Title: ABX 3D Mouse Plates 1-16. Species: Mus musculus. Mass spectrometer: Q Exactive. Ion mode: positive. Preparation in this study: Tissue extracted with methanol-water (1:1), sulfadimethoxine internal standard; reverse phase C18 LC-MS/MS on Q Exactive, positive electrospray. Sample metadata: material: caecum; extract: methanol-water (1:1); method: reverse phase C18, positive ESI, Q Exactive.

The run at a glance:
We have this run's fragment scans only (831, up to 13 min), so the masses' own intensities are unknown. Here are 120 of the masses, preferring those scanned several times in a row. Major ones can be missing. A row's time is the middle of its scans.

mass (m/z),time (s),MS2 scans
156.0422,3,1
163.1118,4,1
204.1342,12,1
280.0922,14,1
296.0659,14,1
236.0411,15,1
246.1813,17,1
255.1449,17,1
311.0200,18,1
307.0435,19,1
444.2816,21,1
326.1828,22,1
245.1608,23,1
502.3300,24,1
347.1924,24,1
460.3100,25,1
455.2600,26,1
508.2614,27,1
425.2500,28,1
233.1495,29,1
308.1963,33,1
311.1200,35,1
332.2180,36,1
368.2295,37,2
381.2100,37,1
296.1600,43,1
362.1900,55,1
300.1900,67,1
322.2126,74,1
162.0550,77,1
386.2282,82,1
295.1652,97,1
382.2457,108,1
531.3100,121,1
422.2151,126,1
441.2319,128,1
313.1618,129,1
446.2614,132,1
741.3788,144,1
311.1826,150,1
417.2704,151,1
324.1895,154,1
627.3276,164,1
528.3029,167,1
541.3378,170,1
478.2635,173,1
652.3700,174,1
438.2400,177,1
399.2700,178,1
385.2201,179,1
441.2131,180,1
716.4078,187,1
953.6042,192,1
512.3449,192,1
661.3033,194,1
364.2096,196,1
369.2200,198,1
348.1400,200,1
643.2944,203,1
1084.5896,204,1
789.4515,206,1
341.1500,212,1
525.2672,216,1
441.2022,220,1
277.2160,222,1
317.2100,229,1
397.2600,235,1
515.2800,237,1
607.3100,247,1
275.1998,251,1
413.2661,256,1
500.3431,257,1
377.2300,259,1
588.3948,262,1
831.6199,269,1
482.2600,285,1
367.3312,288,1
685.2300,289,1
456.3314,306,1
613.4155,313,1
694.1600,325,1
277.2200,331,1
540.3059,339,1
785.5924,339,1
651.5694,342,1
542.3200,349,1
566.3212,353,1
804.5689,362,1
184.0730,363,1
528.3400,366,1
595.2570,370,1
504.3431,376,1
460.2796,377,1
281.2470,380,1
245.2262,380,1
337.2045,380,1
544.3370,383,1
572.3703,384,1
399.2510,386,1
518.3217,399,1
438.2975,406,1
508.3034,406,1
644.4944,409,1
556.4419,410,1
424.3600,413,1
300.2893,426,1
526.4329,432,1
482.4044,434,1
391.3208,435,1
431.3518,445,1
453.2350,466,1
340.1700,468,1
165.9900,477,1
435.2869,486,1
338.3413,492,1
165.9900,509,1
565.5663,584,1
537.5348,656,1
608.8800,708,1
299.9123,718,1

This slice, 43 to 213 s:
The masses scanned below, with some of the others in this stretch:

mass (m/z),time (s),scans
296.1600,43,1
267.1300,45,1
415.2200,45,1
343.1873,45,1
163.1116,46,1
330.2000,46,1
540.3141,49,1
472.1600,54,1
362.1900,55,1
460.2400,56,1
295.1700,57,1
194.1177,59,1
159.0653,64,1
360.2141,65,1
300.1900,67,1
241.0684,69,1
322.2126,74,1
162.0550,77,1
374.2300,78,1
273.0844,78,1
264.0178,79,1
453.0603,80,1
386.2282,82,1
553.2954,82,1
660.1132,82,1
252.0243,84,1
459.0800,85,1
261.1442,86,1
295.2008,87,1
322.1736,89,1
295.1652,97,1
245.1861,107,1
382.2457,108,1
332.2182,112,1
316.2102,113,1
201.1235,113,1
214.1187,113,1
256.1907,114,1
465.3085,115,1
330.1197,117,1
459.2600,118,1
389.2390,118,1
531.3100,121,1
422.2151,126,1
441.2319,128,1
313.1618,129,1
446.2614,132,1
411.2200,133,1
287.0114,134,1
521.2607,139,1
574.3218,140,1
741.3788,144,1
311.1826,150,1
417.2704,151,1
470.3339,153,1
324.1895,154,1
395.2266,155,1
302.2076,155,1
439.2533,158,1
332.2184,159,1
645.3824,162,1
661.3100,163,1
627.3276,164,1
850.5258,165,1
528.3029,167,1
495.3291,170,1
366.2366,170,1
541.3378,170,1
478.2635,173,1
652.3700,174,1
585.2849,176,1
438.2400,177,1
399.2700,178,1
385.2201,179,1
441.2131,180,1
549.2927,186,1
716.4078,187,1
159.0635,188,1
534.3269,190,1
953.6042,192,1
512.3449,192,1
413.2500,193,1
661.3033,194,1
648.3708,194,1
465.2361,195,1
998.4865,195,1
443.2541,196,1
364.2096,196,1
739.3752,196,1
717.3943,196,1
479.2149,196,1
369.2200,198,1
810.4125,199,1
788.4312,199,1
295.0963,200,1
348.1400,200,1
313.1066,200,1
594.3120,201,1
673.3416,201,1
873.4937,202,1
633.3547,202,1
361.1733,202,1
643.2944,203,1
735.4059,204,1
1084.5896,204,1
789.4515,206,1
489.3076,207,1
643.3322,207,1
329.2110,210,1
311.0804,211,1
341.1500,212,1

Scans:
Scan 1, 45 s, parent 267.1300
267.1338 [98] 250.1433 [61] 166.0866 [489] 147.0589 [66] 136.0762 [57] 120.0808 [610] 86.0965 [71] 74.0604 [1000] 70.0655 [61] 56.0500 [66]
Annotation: By mass alone: 86.0965 C5H12N+, 74.0604 C3H8NO+, 70.0655 C4H8N+, 56.0500 C3H6N+.

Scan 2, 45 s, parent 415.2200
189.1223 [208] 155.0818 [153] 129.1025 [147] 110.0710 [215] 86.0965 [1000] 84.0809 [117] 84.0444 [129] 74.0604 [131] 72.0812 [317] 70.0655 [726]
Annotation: Best ion formula, uncertain: C18H31N4O7+. Estimated probability 0.77.
Peak assignments: 70.0655 C4H8N+ | 72.0812 C4H10N+ | 74.0604 C3H8NO+ | 84.0444 C4H6NO+ | 84.0809 C5H10N+ | 86.0965 C5H12N+ | 110.0710 C5H8N3+ | 129.1025 C6H13N2O+ | 155.0818 C7H11N2O2+

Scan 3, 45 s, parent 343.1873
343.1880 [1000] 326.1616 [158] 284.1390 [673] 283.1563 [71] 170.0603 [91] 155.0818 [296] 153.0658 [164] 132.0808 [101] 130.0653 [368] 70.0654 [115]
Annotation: Tentatively NC(N)=NCCCC1NC(=O)C(Cc2c[nH]c3ccccc23)NC1=O or a related isomer (C17H22N6O2, [M+H]+). Estimated probability 0.55. Class: Indoles and derivatives.
Peak assignments: 70.0654 C4H8N+ | 130.0653 C9H8N+ | 132.0808 C9H10N+ | 153.0658 C7H9N2O2+ | 155.0818 C7H11N2O2+ | 170.0603 C11H8NO+ | 283.1563 C16H19N4O+ | 284.1390 C16H18N3O2+ | 326.1616 C17H20N5O2+ | 343.1880 precursor

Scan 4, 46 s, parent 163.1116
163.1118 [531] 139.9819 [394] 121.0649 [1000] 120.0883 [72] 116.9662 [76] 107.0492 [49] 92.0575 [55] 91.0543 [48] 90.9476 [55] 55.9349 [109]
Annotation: C11H15O+; most likely C11H14O as [M+H]+. No structure assigned. Estimated probability 0.89.
Structure candidates for C11H14O [M+H]+, most likely first: 4'-Isopropylacetophenone, CC(=O)c1ccc(C(C)C)cc1 (0.44) | something else (0.56)
Peak assignments: 91.0543 C7H7+ | 107.0492 C7H7O+ | 121.0649 C8H9O+ | 163.1118 precursor

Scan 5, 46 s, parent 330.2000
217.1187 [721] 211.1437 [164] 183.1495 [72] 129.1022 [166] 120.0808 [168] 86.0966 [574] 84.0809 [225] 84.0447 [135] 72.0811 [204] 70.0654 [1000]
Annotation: C15H28N3O5+; most likely C15H27N3O5 as [M+H]+. No structure assigned. Estimated probability 0.72.
Structure candidates for C15H27N3O5 [M+H]+, most likely first: Ile-Pro-Thr, CCC(C)C(N)C(=O)N1CCCC1C(=O)NC(C(=O)O)C(C)O (0.07) | Leu-Pro-Thr, CC(C)CC(N)C(=O)N1CCCC1C(=O)NC(C(=O)O)C(C)O (0.03) | something else (0.90)
Peak assignments: 70.0654 C4H8N+ | 72.0811 C4H10N+ | 84.0447 C4H6NO+ | 84.0809 C5H10N+ | 86.0966 C5H12N+ | 120.0808 C8H10N+ | 129.1022 C6H13N2O+ | 183.1495 C10H19N2O+ | 211.1437 C11H19N2O2+ | 217.1187 C9H17N2O4+

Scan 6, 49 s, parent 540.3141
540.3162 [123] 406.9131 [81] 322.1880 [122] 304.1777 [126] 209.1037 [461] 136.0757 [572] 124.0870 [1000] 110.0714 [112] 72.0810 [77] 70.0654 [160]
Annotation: C24H42N7O7+; most likely C24H41N7O7 as [M+H]+. No structure assigned. Estimated probability 0.83. Class: Polypeptides. This scan alone may not settle the call.
Peak assignments: 70.0654 C4H8N+ | 72.0810 C4H10N+ | 110.0714 C5H8N3+ | 124.0870 C6H10N3+ | 136.0757 C8H10NO+ | 209.1037 C9H13N4O2+ | 304.1777 C15H22N5O2+ | 322.1880 C15H24N5O3+ | 540.3162 precursor

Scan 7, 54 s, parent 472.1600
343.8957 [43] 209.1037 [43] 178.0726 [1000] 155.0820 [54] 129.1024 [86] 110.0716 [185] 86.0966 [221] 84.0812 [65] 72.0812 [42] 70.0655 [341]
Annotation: [M+H]+ of C20H21N7O7; best candidate, uncertain: 10-Formyldihydrofolate, Nc1nc2c(c(=O)[nH]1)N=C(CN(C=O)c1ccc(C(=O)NC(CCC(=O)O)C(=O)O)cc1)CN2. Estimated probability 0.66. Class: Carboxylic acids and derivatives.
Structure candidates for C20H21N7O7 [M+H]+, most likely first: 10-Formyldihydrofolate, Nc1nc2c(c(=O)[nH]1)N=C(CN(C=O)c1ccc(C(=O)NC(CCC(=O)O)C(=O)O)cc1)CN2 (0.66) | Nc1nc2c(c(=O)[nH]1)N=C(CNc1ccc(C(=O)NC(CCC(=O)OC=O)C(=O)O)cc1)CN2 (0.07) | Nc1nc2c(c(=O)[nH]1)N(C=O)C(CNc1ccc(C(=O)NC(CCC(=O)O)C(=O)O)cc1)C=N2 (0.05) | Nc1nc2c(c(=O)[nH]1)N=C(CNc1ccc(C(=O)N(C=O)C(CCC(=O)O)C(=O)O)cc1)CN2 (0.04) | something else (0.18)
Peak assignments: 70.0655 C4H8N+ | 72.0812 C4H10N+ | 84.0812 C5H10N+ | 86.0966 C5H12N+ | 110.0716 C5H8N3+ | 129.1024 C6H13N2O+ | 155.0820 C7H11N2O2+ | 178.0726 C7H8N5O+ | 209.1037 C9H13N4O2+

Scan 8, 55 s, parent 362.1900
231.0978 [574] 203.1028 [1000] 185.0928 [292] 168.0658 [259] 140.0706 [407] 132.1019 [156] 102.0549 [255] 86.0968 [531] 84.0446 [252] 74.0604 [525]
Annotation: C15H28N3O7+; most likely C15H27N3O7 as [M+H]+. No structure assigned. Estimated probability 0.98. Class: Polypeptides.
Structure candidates for C15H27N3O7 [M+H]+, most likely first: Thr-Glu-Leu, CC(C)CC(NC(=O)C(CCC(=O)O)NC(=O)C(N)C(C)O)C(=O)O (0.25) | Thr-Glu-Ile, CCC(C)C(NC(=O)C(CCC(=O)O)NC(=O)C(N)C(C)O)C(=O)O (0.09) | something else (0.66)
Peak assignments: 74.0604 C3H8NO+ | 84.0446 C4H6NO+ | 86.0968 C5H12N+ | 102.0549 C4H8NO2+ | 132.1019 C6H14NO2+ | 140.0706 C7H10NO2+ | 168.0658 C8H10NO3+ | 185.0928 C8H13N2O3+ | 203.1028 C8H15N2O4+ | 231.0978 C9H15N2O5+

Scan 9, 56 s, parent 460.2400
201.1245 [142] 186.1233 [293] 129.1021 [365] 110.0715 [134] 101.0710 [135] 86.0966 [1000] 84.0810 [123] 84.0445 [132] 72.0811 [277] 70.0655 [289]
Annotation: Best ion formula, uncertain: C19H34N5O8+. Estimated probability 0.82.
Peak assignments: 70.0655 C4H8N+ | 72.0811 C4H10N+ | 84.0445 C4H6NO+ | 84.0810 C5H10N+ | 86.0966 C5H12N+ | 101.0710 C4H9N2O+ | 110.0715 C5H8N3+ | 129.1021 C6H13N2O+ | 186.1233 C8H16N3O2+ | 201.1245 C9H17N2O3+

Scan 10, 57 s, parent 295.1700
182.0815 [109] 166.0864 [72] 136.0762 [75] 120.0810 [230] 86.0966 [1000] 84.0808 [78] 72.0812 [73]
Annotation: By mass alone: 120.0810 C8H10N+, 86.0966 C5H12N+, 84.0808 C5H10N+, 72.0812 C4H10N+.

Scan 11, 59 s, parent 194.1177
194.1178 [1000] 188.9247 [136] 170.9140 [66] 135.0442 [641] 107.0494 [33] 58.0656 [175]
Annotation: Tentatively (4-carboxyphenyl)methyl-trimethylazanium, C[N+](C)(C)Cc1ccc(C(=O)O)cc1 or a related isomer (C11H16NO2, [M]+). Estimated probability 0.52. Class: Benzene and substituted derivatives.
Structure candidates for C11H16NO2 [M]+, most likely first: (4-carboxyphenyl)methyl-trimethylazanium, C[N+](C)(C)Cc1ccc(C(=O)O)cc1 (0.43) | (3-carboxyphenyl)methyl-trimethylazanium, C[N+](C)(C)Cc1cccc(C(=O)O)c1 (0.03) | something else (0.54)
Peak assignments: 58.0656 C3H8N+ | 107.0494 C7H7O+ | 135.0442 C8H7O2+ | 194.1178 precursor

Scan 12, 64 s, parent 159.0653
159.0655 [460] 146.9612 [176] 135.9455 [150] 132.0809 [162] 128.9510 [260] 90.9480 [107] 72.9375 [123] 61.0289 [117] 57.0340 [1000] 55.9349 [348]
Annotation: Best ion formula, uncertain: C7H11O4+.

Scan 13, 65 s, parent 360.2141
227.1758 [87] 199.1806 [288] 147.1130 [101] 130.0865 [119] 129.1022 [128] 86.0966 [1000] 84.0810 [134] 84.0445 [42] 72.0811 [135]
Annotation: C16H30N3O6+; most likely C16H29N3O6 as [M+H]+. No structure assigned. Estimated probability 0.98.
Structure candidates for C16H29N3O6 [M+H]+, most likely first: Ile-Ile-Asp, CCC(C)C(N)C(=O)NC(C(=O)NC(CC(=O)O)C(=O)O)C(C)CC (0.11) | Ile-Leu-Asp, CCC(C)C(N)C(=O)NC(CC(C)C)C(=O)NC(CC(=O)O)C(=O)O (0.09) | Leu-Ile-Asp, CCC(C)C(NC(=O)C(N)CC(C)C)C(=O)NC(CC(=O)O)C(=O)O (0.08) | Leu-Leu-Asp, CC(C)CC(N)C(=O)NC(CC(C)C)C(=O)NC(CC(=O)O)C(=O)O (0.06) | something else (0.66)
Peak assignments: 72.0811 C4H10N+ | 84.0445 C4H6NO+ | 84.0810 C5H10N+ | 86.0966 C5H12N+ | 129.1022 C6H13N2O+ | 130.0865 C6H12NO2+ | 147.1130 C6H15N2O2+ | 199.1806 C11H23N2O+ | 227.1758 C12H23N2O2+

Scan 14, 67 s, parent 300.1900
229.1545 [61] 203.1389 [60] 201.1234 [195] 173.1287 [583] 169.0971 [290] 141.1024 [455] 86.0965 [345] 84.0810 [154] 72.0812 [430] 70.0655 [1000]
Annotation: By mass alone: 173.1287 C8H17N2O2+, 141.1024 C7H13N2O+, 86.0965 C5H12N+, 84.0810 C5H10N+, 72.0812 C4H10N+, 70.0655 C4H8N+.

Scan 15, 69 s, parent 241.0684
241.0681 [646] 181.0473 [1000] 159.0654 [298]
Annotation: [M+Na]+ of C9H14O6, probably triacetin, CC(=O)OCC(COC(C)=O)OC(C)=O. Estimated probability 0.78. Class: Glycerolipids.
Structure candidates for C9H14O6 [M+Na]+, most likely first: triacetin, CC(=O)OCC(COC(C)=O)OC(C)=O (0.78) | something else (0.22)
Peak assignments: 159.0654 C7H11O4+ | 181.0473 C7H10NaO4+ | 241.0681 precursor

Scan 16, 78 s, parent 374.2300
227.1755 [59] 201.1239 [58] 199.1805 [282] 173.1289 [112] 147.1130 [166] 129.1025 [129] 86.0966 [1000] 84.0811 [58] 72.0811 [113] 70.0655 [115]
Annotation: Tentatively Ile-Ile-Glu, CCC(C)C(N)C(=O)NC(C(=O)NC(CCC(=O)O)C(=O)O)C(C)CC or a related isomer (C17H31N3O6, [M+H]+). Estimated probability 0.51.
Structure candidates for C17H31N3O6 [M+H]+, most likely first: Ile-Ile-Glu, CCC(C)C(N)C(=O)NC(C(=O)NC(CCC(=O)O)C(=O)O)C(C)CC (0.16) | Leu-Leu-Glu, CC(C)CC(N)C(=O)NC(CC(C)C)C(=O)NC(CCC(=O)O)C(=O)O (0.10) | Ile-Leu-Glu, CCC(C)C(N)C(=O)NC(CC(C)C)C(=O)NC(CCC(=O)O)C(=O)O (0.07) | Leu-Ile-Glu, CCC(C)C(NC(=O)C(N)CC(C)C)C(=O)NC(CCC(=O)O)C(=O)O (0.05) | something else (0.62)
Peak assignments: 70.0655 C4H8N+ | 72.0811 C4H10N+ | 84.0811 C5H10N+ | 86.0966 C5H12N+ | 129.1025 C6H13N2O+ | 147.1130 C6H15N2O2+ | 173.1289 C8H17N2O2+ | 199.1805 C11H23N2O+ | 201.1239 C9H17N2O3+ | 227.1755 C12H23N2O2+

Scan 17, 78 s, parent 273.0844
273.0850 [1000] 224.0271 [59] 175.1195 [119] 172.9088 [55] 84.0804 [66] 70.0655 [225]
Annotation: Best ion formula, uncertain: C12H14N2NaO4+. Estimated probability 0.77.
Structure candidates for C12H14N2O4 [M+Na]+, most likely first: 5-amino-2-benzamido-5-oxopentanoic acid, NC(=O)CCC(NC(=O)c1ccccc1)C(=O)O (0.22) | (3-nitrophenyl) piperidine-3-carboxylate, O=C(Oc1cccc([N+](=O)[O-])c1)C1CCCNC1 (0.03) | something else (0.75)
Peak assignments: 70.0655 C4H8N+ | 84.0804 C5H10N+ | 273.0850 precursor

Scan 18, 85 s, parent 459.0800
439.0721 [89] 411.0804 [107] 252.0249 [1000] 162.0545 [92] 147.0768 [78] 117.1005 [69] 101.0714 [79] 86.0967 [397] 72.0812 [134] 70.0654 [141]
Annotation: By mass alone: 147.0768 C5H11N2O3+, 101.0714 C4H9N2O+, 86.0967 C5H12N+, 72.0812 C4H10N+, 70.0654 C4H8N+.

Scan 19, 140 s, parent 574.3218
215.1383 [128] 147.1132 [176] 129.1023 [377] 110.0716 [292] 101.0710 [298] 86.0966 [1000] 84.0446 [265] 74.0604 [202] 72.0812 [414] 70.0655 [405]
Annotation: Best ion formula, uncertain: C24H44N7O9+. Another ion of the same compound would help confirm this. Estimated probability 0.64.
Peak assignments: 70.0655 C4H8N+ | 72.0812 C4H10N+ | 74.0604 C3H8NO+ | 84.0446 C4H6NO+ | 86.0966 C5H12N+ | 101.0710 C4H9N2O+ | 110.0716 C5H8N3+ | 129.1023 C6H13N2O+ | 147.1132 C6H15N2O2+ | 215.1383 C10H19N2O3+

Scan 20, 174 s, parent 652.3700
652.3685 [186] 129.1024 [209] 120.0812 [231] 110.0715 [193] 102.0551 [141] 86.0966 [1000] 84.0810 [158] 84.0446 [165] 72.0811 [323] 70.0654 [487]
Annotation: By mass alone: 129.1024 C6H13N2O+, 120.0812 C8H10N+, 110.0715 C5H8N3+, 102.0551 C4H8NO2+, 86.0966 C5H12N+, 84.0810 C5H10N+, 84.0446 C4H6NO+, 72.0811 C4H10N+, 70.0654 C4H8N+.

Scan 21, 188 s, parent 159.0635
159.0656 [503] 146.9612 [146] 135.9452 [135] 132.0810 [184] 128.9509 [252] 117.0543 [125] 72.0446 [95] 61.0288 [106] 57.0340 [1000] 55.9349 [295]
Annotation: Losses from the precursor: C2H2O to 117.0543. By mass alone: 117.0543 C5H9O3+, 61.0288 C2H5O2+.

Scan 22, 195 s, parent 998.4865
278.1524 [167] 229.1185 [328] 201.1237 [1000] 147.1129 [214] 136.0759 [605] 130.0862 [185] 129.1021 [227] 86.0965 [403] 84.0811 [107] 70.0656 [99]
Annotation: C44H72N9O15S+; most likely C44H71N9O15S as [M+H]+. No structure assigned. Estimated probability 0.82.
Structure candidates for C44H71N9O15S [M+H]+, most likely first: CSCCC(NC(=O)C(CC(C)C)NC(=O)C(Cc1ccc(O)cc1)NC(=O)C(CC(=O)O)NC(=O)C(NC(=O)C(CC(C)C)NC(=O)C(N)CC(=O)O)C(C)O)C(=O)NC(CCCCN)C(=O)O (in silico) (0.10) | something else (0.90)
Peak assignments: 70.0656 C4H8N+ | 84.0811 C5H10N+ | 86.0965 C5H12N+ | 129.1021 C6H13N2O+ | 130.0862 C6H12NO2+ | 136.0759 C8H10NO+ | 147.1129 C6H15N2O2+ | 201.1237 C9H17N2O3+

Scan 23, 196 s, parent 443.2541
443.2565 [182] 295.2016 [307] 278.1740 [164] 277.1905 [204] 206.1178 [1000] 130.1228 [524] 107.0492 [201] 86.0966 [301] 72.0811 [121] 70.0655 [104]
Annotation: C25H35N2O5+; most likely C25H34N2O5 as [M+H]+. No structure assigned. This scan alone may not settle the call. Estimated probability 0.75.
Structure candidates for C25H34N2O5 [M+H]+, most likely first: O=C(CCc1ccc(O)cc1)NCCCN(CCCCO)C(=O)CCc1ccc(O)cc1 (in silico) (0.13) | something else (0.87)
Peak assignments: 70.0655 C4H8N+ | 72.0811 C4H10N+ | 86.0966 C5H12N+ | 107.0492 C7H7O+ | 130.1228 C7H16NO+ | 206.1178 C12H16NO2+ | 277.1905 C16H25N2O2+ | 295.2016 C16H27N2O3+ | 443.2565 precursor

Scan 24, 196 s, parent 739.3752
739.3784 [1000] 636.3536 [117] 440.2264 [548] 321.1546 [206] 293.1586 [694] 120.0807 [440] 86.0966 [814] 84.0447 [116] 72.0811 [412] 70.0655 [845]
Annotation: Best ion formula, uncertain: C34H52N8NaO9+. Another ion of the same compound would help confirm this. Estimated probability 0.73.
Peak assignments: 70.0655 C4H8N+ | 72.0811 C4H10N+ | 84.0447 C4H6NO+ | 86.0966 C5H12N+ | 120.0807 C8H10N+ | 636.3536 C33H46N7O6+ | 739.3784 precursor

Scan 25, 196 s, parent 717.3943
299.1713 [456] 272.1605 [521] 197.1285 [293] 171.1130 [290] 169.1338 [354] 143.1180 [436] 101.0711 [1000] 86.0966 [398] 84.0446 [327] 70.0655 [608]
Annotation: C34H53N8O9+; most likely C34H52N8O9 as [M+H]+. No structure assigned. Estimated probability 0.74.
Peak assignments: 70.0655 C4H8N+ | 84.0446 C4H6NO+ | 86.0966 C5H12N+ | 101.0711 C4H9N2O+ | 143.1180 C7H15N2O+ | 169.1338 C9H17N2O+ | 171.1130 C8H15N2O2+ | 197.1285 C10H17N2O2+ | 272.1605 C12H22N3O4+

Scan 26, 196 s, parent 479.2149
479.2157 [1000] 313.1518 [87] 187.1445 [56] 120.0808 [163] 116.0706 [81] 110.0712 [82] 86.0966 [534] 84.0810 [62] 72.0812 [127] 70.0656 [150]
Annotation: By mass alone: 120.0808 C8H10N+, 116.0706 C5H10NO2+, 110.0712 C5H8N3+, 86.0966 C5H12N+, 84.0810 C5H10N+, 72.0812 C4H10N+, 70.0656 C4H8N+.

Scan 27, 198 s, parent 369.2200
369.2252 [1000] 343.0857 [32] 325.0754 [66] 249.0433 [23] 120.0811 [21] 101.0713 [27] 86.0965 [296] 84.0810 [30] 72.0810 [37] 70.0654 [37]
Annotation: By mass alone: 120.0811 C8H10N+, 101.0713 C4H9N2O+, 86.0965 C5H12N+, 84.0810 C5H10N+, 72.0810 C4H10N+, 70.0654 C4H8N+. Candidate ion formulas, none certain: C19H33N2O3S+, score 0.43.

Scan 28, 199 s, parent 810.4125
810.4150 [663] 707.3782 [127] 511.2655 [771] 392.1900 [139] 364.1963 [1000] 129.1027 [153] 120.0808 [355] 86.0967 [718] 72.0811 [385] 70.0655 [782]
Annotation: C37H57N9NaO10+; most likely C37H57N9O10 as [M+Na]+. No structure assigned. Another ion of the same compound would help confirm this. Estimated probability 0.75.
Peak assignments: 70.0655 C4H8N+ | 72.0811 C4H10N+ | 86.0967 C5H12N+ | 120.0808 C8H10N+ | 129.1027 C6H13N2O+ | 707.3782 C35H49N9O7+• | 810.4150 precursor

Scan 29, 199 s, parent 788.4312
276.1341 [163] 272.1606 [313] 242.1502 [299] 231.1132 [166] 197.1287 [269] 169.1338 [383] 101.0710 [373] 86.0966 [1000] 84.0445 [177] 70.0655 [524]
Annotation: Comes out with scan 28, and together they fit one molecule, C37H57N9O10, as [M+Na]+ there and [M+H]+ here. So this ion is probably C37H58N9O10+.
Peak assignments: 70.0655 C4H8N+ | 84.0445 C4H6NO+ | 86.0966 C5H12N+ | 101.0710 C4H9N2O+ | 169.1338 C9H17N2O+ | 197.1287 C10H17N2O2+ | 231.1132 C13H15N2O2+ | 242.1502 C11H20N3O3+ | 272.1606 C12H22N3O4+ | 276.1341 C14H18N3O3+

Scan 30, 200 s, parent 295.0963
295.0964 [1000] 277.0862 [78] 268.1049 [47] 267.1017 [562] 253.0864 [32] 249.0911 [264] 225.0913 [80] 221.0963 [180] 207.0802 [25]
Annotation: Composition C18H15O4+; not identified further. Estimated probability 1.00.
Peak assignments: 207.0802 C15H11O+ | 221.0963 C16H13O+ | 225.0913 C15H13O2+ | 249.0911 C17H13O2+ | 253.0864 C16H13O3+ | 267.1017 C17H15O3+ | 277.0862 C18H13O3+ | 295.0964 precursor

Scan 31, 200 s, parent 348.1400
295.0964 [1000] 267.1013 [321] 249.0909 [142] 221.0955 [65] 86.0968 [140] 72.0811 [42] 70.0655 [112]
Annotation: By mass alone: 86.0968 C5H12N+, 70.0655 C4H8N+.

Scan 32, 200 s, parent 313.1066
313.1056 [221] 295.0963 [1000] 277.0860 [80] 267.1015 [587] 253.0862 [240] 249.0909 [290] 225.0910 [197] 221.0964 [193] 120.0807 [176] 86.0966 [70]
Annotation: Losses from the precursor: H2O to 295.0963, CH2O2 to 267.1015, C2H4O2 to 253.0862, CH2O2 + H2O to 249.0909. Candidate ion formulas, none certain: C18H17O5+, score 0.84; C10H21N2O7S+, score 0.13. Top candidate: [M+H]+ of C18H16O5. Assuming C18H17O5+: peaks explained: 295.0963 C18H15O4+, 277.0860 C18H13O3+, 267.1015 C17H15O3+, 253.0862 C16H13O3+, 249.0909 C17H13O2+, 225.0910 C15H13O2+, 221.0964 C16H13O+. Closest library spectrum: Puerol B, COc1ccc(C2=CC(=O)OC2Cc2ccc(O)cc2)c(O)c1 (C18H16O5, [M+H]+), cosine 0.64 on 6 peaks; too weak to name it.

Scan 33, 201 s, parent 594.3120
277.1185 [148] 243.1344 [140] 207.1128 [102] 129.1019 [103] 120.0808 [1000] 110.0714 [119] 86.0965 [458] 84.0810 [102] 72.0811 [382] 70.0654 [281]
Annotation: Composition C28H44N5O9+; not identified further. Estimated probability 0.97.
Peak assignments: 70.0654 C4H8N+ | 72.0811 C4H10N+ | 84.0810 C5H10N+ | 86.0965 C5H12N+ | 110.0714 C5H8N3+ | 120.0808 C8H10N+ | 129.1019 C6H13N2O+ | 207.1128 C11H15N2O2+ | 243.1344 C11H19N2O4+ | 277.1185 C14H17N2O4+

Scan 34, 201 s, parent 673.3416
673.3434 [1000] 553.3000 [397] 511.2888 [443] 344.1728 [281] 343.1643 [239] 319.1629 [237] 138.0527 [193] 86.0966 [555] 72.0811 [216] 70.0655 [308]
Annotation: Best ion formula, uncertain: C32H50N4NaO10+. Estimated probability 0.71.
Peak assignments: 70.0655 C4H8N+ | 72.0811 C4H10N+ | 86.0966 C5H12N+ | 138.0527 C5H9NNaO2+ | 344.1728 C20H23N3NaO+ | 673.3434 precursor

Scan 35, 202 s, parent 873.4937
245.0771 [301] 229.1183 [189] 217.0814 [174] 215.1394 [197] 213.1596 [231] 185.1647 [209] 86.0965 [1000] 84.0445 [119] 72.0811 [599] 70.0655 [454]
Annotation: Best ion formula, uncertain: C39H69N8O14+. Estimated probability 0.62.
Peak assignments: 70.0655 C4H8N+ | 72.0811 C4H10N+ | 84.0445 C4H6NO+ | 86.0965 C5H12N+ | 185.1647 C10H21N2O+ | 213.1596 C11H21N2O2+ | 215.1394 C10H19N2O3+ | 217.0814 C8H13N2O5+ | 229.1183 C10H17N2O4+ | 245.0771 C9H13N2O6+

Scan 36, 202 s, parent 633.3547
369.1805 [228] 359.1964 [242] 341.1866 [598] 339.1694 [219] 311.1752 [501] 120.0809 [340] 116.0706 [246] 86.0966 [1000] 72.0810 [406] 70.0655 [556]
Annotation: By mass alone: 120.0809 C8H10N+, 116.0706 C5H10NO2+, 86.0966 C5H12N+, 72.0810 C4H10N+, 70.0655 C4H8N+.

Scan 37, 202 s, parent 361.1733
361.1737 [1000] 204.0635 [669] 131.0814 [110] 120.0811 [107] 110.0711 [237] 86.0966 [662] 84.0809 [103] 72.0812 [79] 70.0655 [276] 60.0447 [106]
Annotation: Best ion formula, uncertain: C17H26N2NaO5+. Another ion of the same compound would help confirm this. Estimated probability 0.75.
Peak assignments: 60.0447 C2H6NO+ | 70.0655 C4H8N+ | 72.0812 C4H10N+ | 84.0809 C5H10N+ | 86.0966 C5H12N+ | 120.0811 C8H10N+ | 131.0814 C5H11N2O2+ | 204.0635 C9H11NNaO3+ | 361.1737 precursor

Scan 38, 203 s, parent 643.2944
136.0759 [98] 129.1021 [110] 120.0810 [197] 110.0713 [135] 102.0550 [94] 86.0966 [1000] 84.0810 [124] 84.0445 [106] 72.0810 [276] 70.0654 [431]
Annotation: C30H44N4NaO10+; most likely C30H44N4O10 as [M+Na]+. No structure assigned. Another ion of the same compound would help confirm this. Estimated probability 0.70.
Peak assignments: 70.0654 C4H8N+ | 72.0810 C4H10N+ | 84.0445 C4H6NO+ | 84.0810 C5H10N+ | 86.0966 C5H12N+ | 102.0550 C4H8NO2+ | 110.0713 C5H8N3+ | 120.0810 C8H10N+ | 129.1021 C6H13N2O+ | 136.0759 C8H10NO+

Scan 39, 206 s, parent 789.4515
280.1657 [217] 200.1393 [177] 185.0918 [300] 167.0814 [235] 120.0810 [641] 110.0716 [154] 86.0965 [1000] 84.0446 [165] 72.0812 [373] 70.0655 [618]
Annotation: C38H61N8O10+; most likely C38H60N8O10 as [M+H]+. No structure assigned. Estimated probability 0.91. Class: Polypeptides.
Peak assignments: 70.0655 C4H8N+ | 72.0812 C4H10N+ | 84.0446 C4H6NO+ | 86.0965 C5H12N+ | 110.0716 C5H8N3+ | 120.0810 C8H10N+ | 167.0814 C8H11N2O2+ | 185.0918 C8H13N2O3+ | 200.1393 C9H18N3O2+ | 280.1657 C14H22N3O3+

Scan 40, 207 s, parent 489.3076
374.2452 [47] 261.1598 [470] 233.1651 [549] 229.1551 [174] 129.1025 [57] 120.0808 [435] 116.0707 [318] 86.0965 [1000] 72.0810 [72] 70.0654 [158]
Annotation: C26H41N4O5+; most likely C26H40N4O5 as [M+H]+. No structure assigned. Estimated probability 0.98. Class: Polypeptides.
Structure candidates for C26H40N4O5 [M+H]+, most likely first: CCC(C)C(N)C(=O)NC(Cc1ccccc1)C(=O)NC(C(=O)N1CCCC1C(=O)O)C(C)CC (in silico) (0.09) | CCC(C)C(N)C(=O)NC(Cc1ccccc1)C(=O)NC(CC(C)C)C(=O)N1CCCC1C(=O)O (in silico) (0.03) | CCC(C)C(NC(=O)C(Cc1ccccc1)NC(=O)C(N)CC(C)C)C(=O)N1CCCC1C(=O)O (in silico) (0.03) | something else (0.85)
Peak assignments: 70.0654 C4H8N+ | 72.0810 C4H10N+ | 86.0965 C5H12N+ | 116.0707 C5H10NO2+ | 120.0808 C8H10N+ | 129.1025 C6H13N2O+ | 229.1551 C11H21N2O3+ | 233.1651 C14H21N2O+ | 261.1598 C15H21N2O2+ | 374.2452 C21H32N3O3+

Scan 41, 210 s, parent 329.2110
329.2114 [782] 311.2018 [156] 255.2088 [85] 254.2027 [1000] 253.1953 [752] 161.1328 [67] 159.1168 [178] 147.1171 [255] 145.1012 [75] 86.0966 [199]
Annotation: The ion is best explained as C21H29O3+.
Peak assignments: 145.1012 C11H13+ | 147.1171 C11H15+ | 159.1168 C12H15+ | 161.1328 C12H17+ | 253.1953 C19H25+ | 254.2027 C19H26+• | 311.2018 C21H27O2+ | 329.2114 precursor

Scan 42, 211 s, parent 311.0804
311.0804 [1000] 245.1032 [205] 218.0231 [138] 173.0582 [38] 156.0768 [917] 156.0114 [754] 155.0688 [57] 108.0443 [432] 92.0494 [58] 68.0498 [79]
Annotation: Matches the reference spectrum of Sulfadimethoxine. Formula C12H14N4O4S, ion [M+H]+, structure COc1cc(NS(=O)(=O)c2ccc(N)cc2)nc(OC)n1. Could also be Sulfadoxine (COc1ncnc(NS(=O)(=O)c2ccc(N)cc2)c1OC). (Benzenoids > Benzene and substituted derivatives).
Peak assignments: 92.0494 C6H6N+ | 108.0443 C6H6NO+ | 156.0114 C6H6NO2S+ | 156.0768 C6H10N3O2+ | 218.0231 C6H8N3O4S+ | 245.1032 C12H13N4O2+ | 311.0804 precursor

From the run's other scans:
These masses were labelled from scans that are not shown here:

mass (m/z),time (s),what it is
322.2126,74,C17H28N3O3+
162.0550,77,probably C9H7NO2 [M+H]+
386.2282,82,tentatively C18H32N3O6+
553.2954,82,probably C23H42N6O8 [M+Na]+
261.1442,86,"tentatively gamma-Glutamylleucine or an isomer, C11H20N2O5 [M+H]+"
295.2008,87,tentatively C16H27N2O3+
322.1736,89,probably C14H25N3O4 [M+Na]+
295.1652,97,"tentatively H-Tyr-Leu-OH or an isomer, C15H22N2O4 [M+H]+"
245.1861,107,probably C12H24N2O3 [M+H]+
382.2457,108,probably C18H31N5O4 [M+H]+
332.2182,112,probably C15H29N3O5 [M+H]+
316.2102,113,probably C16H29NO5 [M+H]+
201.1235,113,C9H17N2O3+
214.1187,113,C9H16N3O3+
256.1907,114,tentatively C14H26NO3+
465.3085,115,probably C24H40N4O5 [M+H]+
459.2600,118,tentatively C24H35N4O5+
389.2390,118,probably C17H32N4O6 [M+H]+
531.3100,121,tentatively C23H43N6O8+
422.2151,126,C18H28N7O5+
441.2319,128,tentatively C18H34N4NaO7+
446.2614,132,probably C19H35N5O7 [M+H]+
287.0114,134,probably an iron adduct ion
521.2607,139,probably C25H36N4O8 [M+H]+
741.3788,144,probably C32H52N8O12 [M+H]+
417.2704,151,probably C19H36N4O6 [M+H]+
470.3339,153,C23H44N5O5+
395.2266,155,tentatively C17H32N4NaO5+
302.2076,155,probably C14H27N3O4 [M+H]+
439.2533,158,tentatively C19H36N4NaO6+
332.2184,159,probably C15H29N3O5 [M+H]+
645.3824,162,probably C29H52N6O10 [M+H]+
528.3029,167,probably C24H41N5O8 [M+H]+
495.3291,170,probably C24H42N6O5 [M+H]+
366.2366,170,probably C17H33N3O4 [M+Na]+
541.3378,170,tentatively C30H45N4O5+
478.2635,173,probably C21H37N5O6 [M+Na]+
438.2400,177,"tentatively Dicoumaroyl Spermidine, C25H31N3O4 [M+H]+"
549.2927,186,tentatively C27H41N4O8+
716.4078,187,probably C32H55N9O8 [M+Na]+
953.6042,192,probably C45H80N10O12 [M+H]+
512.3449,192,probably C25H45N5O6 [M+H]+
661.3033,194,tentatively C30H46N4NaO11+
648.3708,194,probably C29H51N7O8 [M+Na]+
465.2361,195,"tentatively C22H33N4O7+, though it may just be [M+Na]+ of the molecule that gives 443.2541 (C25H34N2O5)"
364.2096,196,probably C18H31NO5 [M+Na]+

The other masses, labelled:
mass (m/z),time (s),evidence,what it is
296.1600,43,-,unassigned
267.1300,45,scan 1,unassigned
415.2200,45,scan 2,tentatively C18H31N4O7+
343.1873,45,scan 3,"tentatively NC(N)=NCCCC1NC(=O)C(Cc2c[nH]c3ccccc23)NC1=O or an isomer, C17H22N6O2 [M+H]+"
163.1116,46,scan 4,probably C11H14O [M+H]+
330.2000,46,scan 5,probably C15H27N3O5 [M+H]+
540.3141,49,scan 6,probably C24H41N7O7 [M+H]+
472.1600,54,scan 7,"tentatively 10-Formyldihydrofolate, C20H21N7O7 [M+H]+"
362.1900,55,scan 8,probably C15H27N3O7 [M+H]+
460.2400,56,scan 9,tentatively C19H34N5O8+
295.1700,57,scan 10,unassigned
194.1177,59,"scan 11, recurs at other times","tentatively (4-carboxyphenyl)methyl-trimethylazanium or an isomer, C11H16NO2 [M]+, usually a lab contaminant (perhaps background, or a peak's tail)"
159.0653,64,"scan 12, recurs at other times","tentatively C7H11O4+ (perhaps background, or a peak's tail)"
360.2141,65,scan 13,probably C16H29N3O6 [M+H]+
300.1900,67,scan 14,unassigned
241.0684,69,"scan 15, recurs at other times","likely triacetin, C9H14O6 [M+Na]+ (perhaps background, or a peak's tail)"
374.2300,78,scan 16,"tentatively Ile-Ile-Glu or an isomer, C17H31N3O6 [M+H]+"
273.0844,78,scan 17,tentatively C12H14N2NaO4+
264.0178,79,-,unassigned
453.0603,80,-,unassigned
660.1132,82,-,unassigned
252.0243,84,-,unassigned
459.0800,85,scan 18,unassigned
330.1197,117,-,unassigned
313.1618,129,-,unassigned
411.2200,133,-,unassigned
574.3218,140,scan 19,tentatively C24H44N7O9+
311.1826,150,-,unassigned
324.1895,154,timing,probably [M+Na]+ of the molecule that gives 302.2076 (C14H27N3O4)
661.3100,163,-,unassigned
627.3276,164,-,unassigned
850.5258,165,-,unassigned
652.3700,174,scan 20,unassigned
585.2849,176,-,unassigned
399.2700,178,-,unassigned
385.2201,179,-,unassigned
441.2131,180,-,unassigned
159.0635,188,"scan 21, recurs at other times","unassigned (perhaps background, or a peak's tail)"
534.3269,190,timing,probably [M+Na]+ of the molecule that gives 512.3449 (C25H45N5O6)
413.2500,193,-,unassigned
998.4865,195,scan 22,probably C44H71N9O15S [M+H]+
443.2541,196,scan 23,probably C25H34N2O5 [M+H]+
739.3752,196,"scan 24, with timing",probably [M+Na]+ of the molecule that gives 717.3943 (C34H52N8O9)
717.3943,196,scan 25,probably C34H52N8O9 [M+H]+
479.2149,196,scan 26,unassigned
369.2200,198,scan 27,unassigned
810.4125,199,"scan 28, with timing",probably [M+Na]+ of the molecule that gives 788.4312 (C37H57N9O10)
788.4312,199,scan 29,probably C37H57N9O10 [M+H]+
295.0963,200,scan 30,C18H15O4+
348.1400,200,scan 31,unassigned
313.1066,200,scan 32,unassigned
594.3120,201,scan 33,C28H44N5O9+
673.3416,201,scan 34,tentatively C32H50N4NaO10+
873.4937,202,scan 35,tentatively C39H69N8O14+
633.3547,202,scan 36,unassigned
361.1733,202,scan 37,tentatively C17H26N2NaO5+
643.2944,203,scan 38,probably C30H44N4O10 [M+Na]+
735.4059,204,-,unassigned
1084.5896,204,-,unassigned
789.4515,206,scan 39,probably C38H60N8O10 [M+H]+
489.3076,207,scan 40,probably C26H40N4O5 [M+H]+
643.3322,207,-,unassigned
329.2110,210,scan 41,C21H29O3+
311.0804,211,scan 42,"putatively Sulfadimethoxine or an isomer, C12H14N4O4S [M+H]+, often an added standard"
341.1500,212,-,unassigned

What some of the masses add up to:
- At 155 s, 2 masses probably come from one molecule, C14H27N3O4: 302.2076 [M+H]+ and 324.1895 [M+Na]+.
- At 192 s, 2 masses probably come from one molecule, C25H45N5O6: 512.3449 [M+H]+ and 534.3269 [M+Na]+.
- At 196 s, 2 masses probably come from one molecule, C34H52N8O9: 717.3943 [M+H]+ and 739.3752 [M+Na]+.
- At 199 s, 2 masses probably come from one molecule, C37H57N9O10: 788.4312 [M+H]+ and 810.4125 [M+Na]+.